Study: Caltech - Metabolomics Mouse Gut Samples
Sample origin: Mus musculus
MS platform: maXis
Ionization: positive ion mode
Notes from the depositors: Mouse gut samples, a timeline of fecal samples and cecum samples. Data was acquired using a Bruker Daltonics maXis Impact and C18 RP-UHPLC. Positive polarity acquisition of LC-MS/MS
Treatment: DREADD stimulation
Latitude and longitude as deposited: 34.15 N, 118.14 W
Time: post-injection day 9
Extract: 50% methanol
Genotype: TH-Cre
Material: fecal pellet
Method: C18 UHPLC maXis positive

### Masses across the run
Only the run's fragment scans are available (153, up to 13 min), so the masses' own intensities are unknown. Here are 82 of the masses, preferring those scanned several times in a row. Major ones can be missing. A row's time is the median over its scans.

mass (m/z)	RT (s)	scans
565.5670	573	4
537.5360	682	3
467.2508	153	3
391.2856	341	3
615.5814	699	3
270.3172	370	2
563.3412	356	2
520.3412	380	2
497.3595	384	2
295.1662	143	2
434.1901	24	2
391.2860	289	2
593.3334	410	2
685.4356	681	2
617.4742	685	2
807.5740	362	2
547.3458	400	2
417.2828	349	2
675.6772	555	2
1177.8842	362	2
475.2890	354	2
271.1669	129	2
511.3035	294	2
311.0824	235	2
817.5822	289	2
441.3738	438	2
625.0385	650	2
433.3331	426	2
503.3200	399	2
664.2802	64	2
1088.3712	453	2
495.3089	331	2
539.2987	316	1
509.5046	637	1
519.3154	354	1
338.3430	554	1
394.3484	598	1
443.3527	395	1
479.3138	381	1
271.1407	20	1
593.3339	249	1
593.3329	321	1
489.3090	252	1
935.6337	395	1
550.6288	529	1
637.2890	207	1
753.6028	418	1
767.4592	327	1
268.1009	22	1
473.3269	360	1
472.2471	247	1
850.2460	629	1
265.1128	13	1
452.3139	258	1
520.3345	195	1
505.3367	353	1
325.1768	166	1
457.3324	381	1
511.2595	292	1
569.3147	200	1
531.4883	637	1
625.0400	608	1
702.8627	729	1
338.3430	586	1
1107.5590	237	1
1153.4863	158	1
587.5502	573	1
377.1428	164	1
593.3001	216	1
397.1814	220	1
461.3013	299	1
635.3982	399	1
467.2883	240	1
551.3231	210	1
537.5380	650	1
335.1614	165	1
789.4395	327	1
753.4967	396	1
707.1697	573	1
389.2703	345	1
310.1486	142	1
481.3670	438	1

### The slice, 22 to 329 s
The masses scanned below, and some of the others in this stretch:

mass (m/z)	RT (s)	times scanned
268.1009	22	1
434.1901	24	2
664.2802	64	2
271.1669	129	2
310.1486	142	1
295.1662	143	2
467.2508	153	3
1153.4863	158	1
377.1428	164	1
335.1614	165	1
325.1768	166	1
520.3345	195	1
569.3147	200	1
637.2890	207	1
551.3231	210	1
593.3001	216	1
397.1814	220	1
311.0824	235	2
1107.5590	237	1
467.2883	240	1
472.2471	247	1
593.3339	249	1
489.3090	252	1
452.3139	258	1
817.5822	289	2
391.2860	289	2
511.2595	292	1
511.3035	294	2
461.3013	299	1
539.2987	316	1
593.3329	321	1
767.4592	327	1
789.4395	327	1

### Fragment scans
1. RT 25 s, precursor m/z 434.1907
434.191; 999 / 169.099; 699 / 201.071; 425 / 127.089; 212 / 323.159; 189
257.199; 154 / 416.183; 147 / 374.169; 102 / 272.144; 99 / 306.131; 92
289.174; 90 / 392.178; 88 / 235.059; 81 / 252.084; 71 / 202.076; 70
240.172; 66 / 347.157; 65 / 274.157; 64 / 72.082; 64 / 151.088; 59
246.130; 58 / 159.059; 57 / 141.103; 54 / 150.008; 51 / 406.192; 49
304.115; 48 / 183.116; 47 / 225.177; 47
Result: Likely formula C17H31N5O4S2 ([M+H]+, ion C17H32N5O4S2+). Confidence 0.83. Class: Carboxylic acids and derivatives.
Peak formulas, by exact mass: 72.082: C4H10N+; 141.103: C7H13N2O+; 151.088: C8H11N2O+; 159.059: C6H11N2OS+; 169.099: C8H13N2O2+; 240.172: C12H22N3O2+ (loss of C5H10N2O2S2); 252.084: C8H18N3O2S2+ (loss of C9H14N2O2); 257.199: C12H25N4O2+ (loss of C5H7NO2S2); 272.144: C12H22N3O2S+ (loss of C5H10N2O2S); 274.157: C15H20N3O2+; 306.131: C12H24N3O2S2+ (loss of C5H8N2O2); 323.159: C12H27N4O2S2+ (loss of C5H5NO2); 347.157: C17H23N4O2S+; 416.183: C17H30N5O3S2+ (loss of H2O); 434.191: C17H32N5O4S2+ (precursor)

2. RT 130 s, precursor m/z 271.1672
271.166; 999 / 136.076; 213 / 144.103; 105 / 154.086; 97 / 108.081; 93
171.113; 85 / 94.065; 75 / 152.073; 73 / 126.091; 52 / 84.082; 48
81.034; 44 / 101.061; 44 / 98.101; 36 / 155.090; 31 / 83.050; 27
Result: Likely formula C13H22N2O4 ([M+H]+, ion C13H23N2O4+). Confidence 0.76.
Peak formulas, by exact mass: 81.034: C5H5O+ (loss of C8H18N2O3); 83.050: C5H7O+ (loss of C8H16N2O3); 84.082: C5H10N+ (loss of C8H13NO4); 94.065: C6H8N+ (loss of C7H15NO4); 101.061: C5H9O2+ (loss of C8H14N2O2); 108.081: C7H10N+ (loss of C6H13NO4); 136.076: C8H10NO+ (loss of C5H13NO3); 144.103: C7H14NO2+ (loss of C6H9NO2); 171.113: C8H15N2O2+ (loss of C5H8O2); 271.166: C13H23N2O4+ (precursor)
Ranked candidates for C13H22N2O4 [M+H]+: O=C(O)CCCCN=CCC=NCCCCC(=O)O (in silico) 0.10; something else 0.90

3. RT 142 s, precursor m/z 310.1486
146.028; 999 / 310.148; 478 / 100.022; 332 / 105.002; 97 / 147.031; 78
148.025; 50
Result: Best ion formula, uncertain: C16H24NO3S+. Confidence 0.51.
Peak formulas, by exact mass: 100.022: C4H6NS+; 105.002: C3H5O2S+; 146.028: C5H8NO2S+ (loss of C11H16O); 310.148: C16H24NO3S+ (precursor)
Ranked candidates for C16H23NO3S [M+H]+: CCC(C)(C)c1ccc(OCC2NC(C(=O)O)CS2)cc1 0.16; Cc1ccc(C(C)(C)C)c(OCC2NC(C(=O)O)CS2)c1 0.06; something else 0.78

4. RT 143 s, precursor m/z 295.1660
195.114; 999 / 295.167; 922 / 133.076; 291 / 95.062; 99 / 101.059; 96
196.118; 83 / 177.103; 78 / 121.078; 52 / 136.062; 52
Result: Best ion formula, uncertain: C15H23N2O4+. Confidence 0.61.
Peak formulas, by exact mass: 95.062: C5H7N2+; 133.076: C8H9N2+ (loss of C7H14O4); 136.062: C4H10NO4+ (loss of C11H13N); 177.103: C10H13N2O+ (loss of C5H10O3); 195.114: C10H15N2O2+ (loss of C5H8O2); 295.167: C15H23N2O4+ (precursor)

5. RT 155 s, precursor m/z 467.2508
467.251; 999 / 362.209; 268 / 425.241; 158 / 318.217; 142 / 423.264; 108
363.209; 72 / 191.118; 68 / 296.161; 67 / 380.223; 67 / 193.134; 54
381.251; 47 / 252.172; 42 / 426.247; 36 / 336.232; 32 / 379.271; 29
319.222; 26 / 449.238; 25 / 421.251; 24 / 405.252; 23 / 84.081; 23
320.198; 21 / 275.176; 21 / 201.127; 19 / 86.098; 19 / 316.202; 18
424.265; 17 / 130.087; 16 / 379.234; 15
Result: Best ion formula, uncertain: C22H35N4O7+. Confidence 0.58.
Peak formulas, by exact mass: 84.081: C5H10N+; 86.098: C5H12N+; 130.087: C6H12NO2+; 193.134: C11H17N2O+; 252.172: C13H22N3O2+; 320.198: C17H26N3O3+ (loss of C5H9NO4); 336.232: C18H30N3O3+ (loss of C4H5NO4); 362.209: C19H28N3O4+ (loss of C3H7NO3); 379.271: C20H35N4O3+ (loss of C2O4); 381.251: C19H33N4O4+ (loss of C3H2O3); 405.252: C21H33N4O4+ (loss of CH2O3); 423.264: C21H35N4O5+ (loss of CO2); 425.241: C20H33N4O6+ (loss of C2H2O); 467.251: C22H35N4O7+ (precursor)
Ranked candidates for C22H34N4O7 [M+H]+: CC(=O)NC(CCCCN=c1ccn(CCCCC(NC(C)=O)C(=O)O)c(C)c1O)C(=O)O 0.23; something else 0.77

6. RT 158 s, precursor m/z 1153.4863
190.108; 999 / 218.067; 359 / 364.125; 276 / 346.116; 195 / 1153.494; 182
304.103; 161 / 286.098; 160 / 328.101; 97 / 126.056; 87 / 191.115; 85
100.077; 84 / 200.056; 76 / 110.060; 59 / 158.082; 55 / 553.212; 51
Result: By mass alone: 158.082 C7H12NO3+, 126.056 C6H8NO2+, 100.077 C5H10NO+.

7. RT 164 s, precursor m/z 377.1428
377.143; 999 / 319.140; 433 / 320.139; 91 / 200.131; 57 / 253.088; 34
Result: Best ion formula, uncertain: C14H26NaO10+. Confidence 0.59.

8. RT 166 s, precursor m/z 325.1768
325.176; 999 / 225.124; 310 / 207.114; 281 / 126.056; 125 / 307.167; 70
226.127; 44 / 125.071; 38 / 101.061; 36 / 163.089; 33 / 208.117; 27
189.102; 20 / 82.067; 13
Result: Likely formula C16H24N2O5 ([M+H]+, ion C16H25N2O5+). A better scan would help confirm this. Confidence 0.73.
Peak formulas, by exact mass: 82.067: C5H8N+; 101.061: C5H9O2+; 126.056: C6H8NO2+ (loss of C10H17NO3); 163.089: C9H11N2O+ (loss of C7H14O4); 207.114: C11H15N2O2+ (loss of C5H10O3); 225.124: C11H17N2O3+ (loss of C5H8O2); 307.167: C16H23N2O4+ (loss of H2O); 325.176: C16H25N2O5+ (precursor)
Ranked candidates for C16H24N2O5 [M+H]+: Z-DAP(BOC)-OL, CC(C)(C)OC(=O)NCC(CO)NC(=O)OCc1ccccc1 0.09; CC(C)(C)OC(=O)NC(CO)CNC(=O)OCc1ccccc1 0.06; something else 0.85

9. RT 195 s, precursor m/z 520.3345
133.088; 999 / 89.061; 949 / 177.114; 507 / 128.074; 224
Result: Likely undecaethylene glycol, OCCOCCOCCOCCOCCOCCOCCOCCOCCOCCOCCO (C22H46O12, [M+NH4]+). Confidence 0.88. Class: Organooxygen compounds.
Peak formulas, by exact mass: 89.061: C4H9O2+; 177.114: C8H17O4+
Ranked candidates for C22H46O12 [M+NH4]+: undecaethylene glycol, OCCOCCOCCOCCOCCOCCOCCOCCOCCOCCOCCO 0.88; something else 0.12

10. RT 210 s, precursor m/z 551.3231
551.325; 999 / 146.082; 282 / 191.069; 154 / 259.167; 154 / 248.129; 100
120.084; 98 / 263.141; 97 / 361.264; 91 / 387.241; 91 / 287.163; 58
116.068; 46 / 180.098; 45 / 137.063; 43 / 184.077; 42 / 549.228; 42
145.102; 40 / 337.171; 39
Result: Likely formula C31H42N4O5 ([M+H]+, ion C31H43N4O5+). Confidence 0.80.
Peak formulas, by exact mass: 145.102: C11H13+; 146.082: C6H12NO3+; 184.077: C12H10NO+; 191.069: C9H9N3O2+•; 248.129: C14H18NO3+; 259.167: C12H23N2O4+; 263.141: C14H19N2O3+; 287.163: C13H23N2O5+; 337.171: C21H23NO3+•; 361.264: C20H33N4O2+ (loss of C11H10O3); 387.241: C21H31N4O3+ (loss of C10H12O2); 551.325: C31H43N4O5+ (precursor)
Ranked candidates for C31H42N4O5 [M+H]+: COc1ccc(C=CC(=O)N2CCCCN(C=O)CCCNC(c3ccccc3)CC(=O)NCCC2)cc1OC (in silico) 0.17; something else 0.83

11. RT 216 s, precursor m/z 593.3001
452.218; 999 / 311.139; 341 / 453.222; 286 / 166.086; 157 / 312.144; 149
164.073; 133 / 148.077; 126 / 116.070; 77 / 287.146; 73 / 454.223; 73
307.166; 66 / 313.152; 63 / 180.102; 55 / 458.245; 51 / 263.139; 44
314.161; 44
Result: Likely formula C32H40N4O7 ([M+H]+, ion C32H41N4O7+).

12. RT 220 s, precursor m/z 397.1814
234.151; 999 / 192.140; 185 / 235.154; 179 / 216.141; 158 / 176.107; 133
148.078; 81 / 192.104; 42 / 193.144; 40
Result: Best ion formula, uncertain: C19H29N2O5S+. Confidence 0.81. Class: Carboxylic acids and derivatives.
Peak formulas, by exact mass: 148.078: C9H10NO+; 176.107: C11H14NO+; 192.104: C11H14NO2+; 192.140: C12H18NO+; 216.141: C14H18NO+ (loss of C5H11NO4S); 234.151: C14H20NO2+ (loss of C5H9NO3S)

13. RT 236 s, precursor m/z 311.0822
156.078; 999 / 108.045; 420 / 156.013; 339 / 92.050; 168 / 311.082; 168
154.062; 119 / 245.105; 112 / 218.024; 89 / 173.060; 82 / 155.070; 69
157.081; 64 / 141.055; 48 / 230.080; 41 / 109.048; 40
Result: Likely Sulfadimethoxine, COc1cc(NS(=O)(=O)c2ccc(N)cc2)nc(OC)n1 (C12H14N4O4S, [M+H]+). Confidence 0.79. Class: Benzene and substituted derivatives.
Peak formulas, by exact mass: 92.050: C6H6N+; 108.045: C6H6NO+; 154.062: C6H8N3O2+ (loss of C6H7NO2S); 156.013: C6H6NO2S+ (loss of C6H9N3O2); 156.078: C6H10N3O2+ (loss of C6H5NO2S); 218.024: C6H8N3O4S+ (loss of C6H7N); 245.105: C12H13N4O2+ (loss of H2O2S); 311.082: C12H15N4O4S+ (precursor)
Ranked candidates for C12H14N4O4S [M+H]+: Sulfadimethoxine, COc1cc(NS(=O)(=O)c2ccc(N)cc2)nc(OC)n1 0.79; sulphamoprine, COc1cc(OC)nc(NS(=O)(=O)c2ccc(N)cc2)n1 0.09; Sulfadoxine, COc1ncnc(NS(=O)(=O)c2ccc(N)cc2)c1OC 0.05; something else 0.07

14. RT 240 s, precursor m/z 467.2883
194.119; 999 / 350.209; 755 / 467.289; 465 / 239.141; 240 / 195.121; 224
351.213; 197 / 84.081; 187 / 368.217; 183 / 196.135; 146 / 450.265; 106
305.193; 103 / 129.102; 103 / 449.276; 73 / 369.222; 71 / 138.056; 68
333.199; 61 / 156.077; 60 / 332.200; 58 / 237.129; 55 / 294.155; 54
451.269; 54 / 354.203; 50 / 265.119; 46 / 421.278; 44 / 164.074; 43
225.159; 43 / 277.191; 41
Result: Losses from the precursor: NH3 to 450.265. Tentative formulas, best first: C23H39N4O6+, score 0.84. Top candidate: [M+H]+ of C23H38N4O6. If C23H39N4O6+: peaks explained: 450.265 C23H36N3O6+, 354.203 C17H28N3O5+, 350.209 C18H28N3O4+, 333.199 C22H25N2O+, 332.200 C18H26N3O3+, 265.119 C13H17N2O4+, 239.141 C12H19N2O3+, 237.129 C17H17O+, 225.159 C7H21N4O4+, 196.135 C11H18NO2+, 194.119 C11H16NO2+, 156.077 C6H10N3O2+, 138.056 C7H8NO2+, 84.081 C5H10N+.

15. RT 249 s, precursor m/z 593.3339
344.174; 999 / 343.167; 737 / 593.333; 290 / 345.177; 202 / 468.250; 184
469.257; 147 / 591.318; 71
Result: Likely formula C33H44N4O6 ([M+H]+, ion C33H45N4O6+). Confidence 0.73. Class: Tetrapyrroles and derivatives.
Peak formulas, by exact mass: 343.167: C19H23N2O4+; 344.174: C19H24N2O4+•; 593.333: C33H45N4O6+ (precursor)
Ranked candidates for C33H44N4O6 [M+H]+: CCC1=C(C)C(Cc2[nH]c(C=C3N=C(CC4NC(=O)C(C)C4CC)C(C)=C3CCC(=O)O)c(CCC(=O)O)c2C)NC1=O (in silico) 0.16; something else 0.84

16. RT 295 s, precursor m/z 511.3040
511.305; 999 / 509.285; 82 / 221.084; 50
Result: The ion is C29H44NaO6+. A better scan would help confirm this.

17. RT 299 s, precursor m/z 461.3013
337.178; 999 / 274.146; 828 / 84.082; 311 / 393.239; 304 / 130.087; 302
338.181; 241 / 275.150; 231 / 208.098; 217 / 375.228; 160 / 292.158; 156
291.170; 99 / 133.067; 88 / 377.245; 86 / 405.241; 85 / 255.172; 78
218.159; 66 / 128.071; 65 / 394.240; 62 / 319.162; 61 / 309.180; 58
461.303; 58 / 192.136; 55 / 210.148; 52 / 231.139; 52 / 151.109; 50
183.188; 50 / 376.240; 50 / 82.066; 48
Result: Likely formula C26H40N2O5 ([M+H]+, ion C26H41N2O5+). Confidence 0.85.
Peak formulas, by exact mass: 82.066: C5H8N+; 84.082: C5H10N+; 128.071: C6H10NO2+; 130.087: C6H12NO2+; 133.067: C9H9O+; 151.109: C5H15N2O3+; 208.098: C11H14NO3+; 231.139: C15H19O2+; 255.172: C13H23N2O3+; 274.146: C16H20NO3+ (loss of C10H21NO2); 292.158: C16H22NO4+ (loss of C10H19NO); 337.178: C17H25N2O5+ (loss of C9H16); 377.245: C21H33N2O4+ (loss of C5H8O); 393.239: C21H33N2O5+ (loss of C5H8); 405.241: C22H33N2O5+ (loss of C4H8); 461.303: C26H41N2O5+ (precursor)

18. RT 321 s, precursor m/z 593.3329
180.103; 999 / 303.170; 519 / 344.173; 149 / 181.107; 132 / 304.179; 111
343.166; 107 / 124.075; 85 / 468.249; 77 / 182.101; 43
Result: [M+H]+ of C33H44N4O6; best candidate, uncertain: Urobilinogen, CCC1=C(C)C(Cc2[nH]c(Cc3[nH]c(CC4NC(=O)C(C)=C4CC)c(C)c3CCC(=O)O)c(CCC(=O)O)c2C)NC1=O. Confidence 0.65. Class: Tetrapyrroles and derivatives.
Peak formulas, by exact mass: 180.103: C10H14NO2+; 303.170: C12H23N4O5+; 304.179: C14H26NO6+; 343.166: C19H23N2O4+; 344.173: C14H24N4O6+•
Ranked candidates for C33H44N4O6 [M+H]+: Urobilinogen, CCC1=C(C)C(Cc2[nH]c(Cc3[nH]c(CC4NC(=O)C(C)=C4CC)c(C)c3CCC(=O)O)c(CCC(=O)O)c2C)NC1=O 0.65; CCC1=C(C)C(Cc2[nH]c(Cc3[nH]c(CC4NC(=O)C(CC)=C4C)c(C)c3CCC(=O)O)c(CCC(=O)O)c2C)NC1=O 0.06; something else 0.29

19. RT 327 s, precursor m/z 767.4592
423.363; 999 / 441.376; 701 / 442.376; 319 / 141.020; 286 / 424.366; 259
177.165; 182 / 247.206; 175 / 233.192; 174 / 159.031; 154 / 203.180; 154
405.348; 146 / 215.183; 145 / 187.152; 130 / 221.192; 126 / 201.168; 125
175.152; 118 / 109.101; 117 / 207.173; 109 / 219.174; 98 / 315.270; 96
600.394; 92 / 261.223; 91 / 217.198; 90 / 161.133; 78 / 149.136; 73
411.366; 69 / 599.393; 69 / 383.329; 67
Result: [M+H]+ of C41H66O13; probably Soyasaponin IV, CC1(C)CC(O)C2(C)CCC3(C)C(=CCC4C5(C)CCC(OC6OC(C(=O)O)C(O)C(O)C6OC6OCC(O)C(O)C6O)C(C)(CO)C5CCC43C)C2C1 or a near isomer. Another ion of the same compound would help confirm this. Confidence 0.74.
Peak formulas, by exact mass: 109.101: C8H13+; 141.020: C6H5O4+; 161.133: C12H17+; 177.165: C13H21+; 217.198: C16H25+; 221.192: C15H25O+; 233.192: C16H25O+; 261.223: C18H29O+; 315.270: C22H35O+; 411.366: C29H47O+; 423.363: C30H47O+; 441.376: C30H49O2+

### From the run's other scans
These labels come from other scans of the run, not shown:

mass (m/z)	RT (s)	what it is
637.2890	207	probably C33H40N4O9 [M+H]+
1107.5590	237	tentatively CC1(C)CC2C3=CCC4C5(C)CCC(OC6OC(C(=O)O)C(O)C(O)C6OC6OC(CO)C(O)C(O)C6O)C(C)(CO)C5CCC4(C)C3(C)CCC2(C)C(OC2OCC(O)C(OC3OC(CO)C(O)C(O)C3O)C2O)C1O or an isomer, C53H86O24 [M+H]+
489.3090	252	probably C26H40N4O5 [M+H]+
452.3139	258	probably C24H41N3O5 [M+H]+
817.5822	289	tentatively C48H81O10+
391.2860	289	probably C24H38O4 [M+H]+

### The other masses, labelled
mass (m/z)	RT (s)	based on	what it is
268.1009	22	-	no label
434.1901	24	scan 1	probably C17H31N5O4S2 [M+H]+
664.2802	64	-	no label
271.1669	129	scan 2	probably C13H22N2O4 [M+H]+
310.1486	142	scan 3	tentatively C16H24NO3S+
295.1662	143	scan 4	tentatively C15H23N2O4+
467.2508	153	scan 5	tentatively C22H35N4O7+
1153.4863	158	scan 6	no label
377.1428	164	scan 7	tentatively C14H26NaO10+
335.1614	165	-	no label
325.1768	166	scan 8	probably C16H24N2O5 [M+H]+
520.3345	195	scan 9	likely undecaethylene glycol, C22H46O12 [M+NH4]+, usually a lab contaminant
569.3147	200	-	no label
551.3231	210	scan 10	probably C31H42N4O5 [M+H]+
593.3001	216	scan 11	probably C32H40N4O7 [M+H]+
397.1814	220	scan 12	tentatively C19H29N2O5S+
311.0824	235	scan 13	likely Sulfadimethoxine, C12H14N4O4S [M+H]+, often an added standard
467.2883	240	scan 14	no label
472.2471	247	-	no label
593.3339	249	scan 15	probably C33H44N4O6 [M+H]+
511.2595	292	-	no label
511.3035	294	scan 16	probably C29H44NaO6+
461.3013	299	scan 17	probably C26H40N2O5 [M+H]+
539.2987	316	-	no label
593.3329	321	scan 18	tentatively Urobilinogen, C33H44N4O6 [M+H]+
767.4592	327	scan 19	likely Soyasaponin IV or an isomer, C41H66O13 [M+H]+
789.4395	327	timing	probably [M+Na]+ of the molecule that gives 767.4592 (likely Soyasaponin IV or an isomer)

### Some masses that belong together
- At 327 s, 2 masses probably come from one molecule, likely Soyasaponin IV or an isomer (C41H66O13): 767.4592 [M+H]+ and 789.4395 [M+Na]+.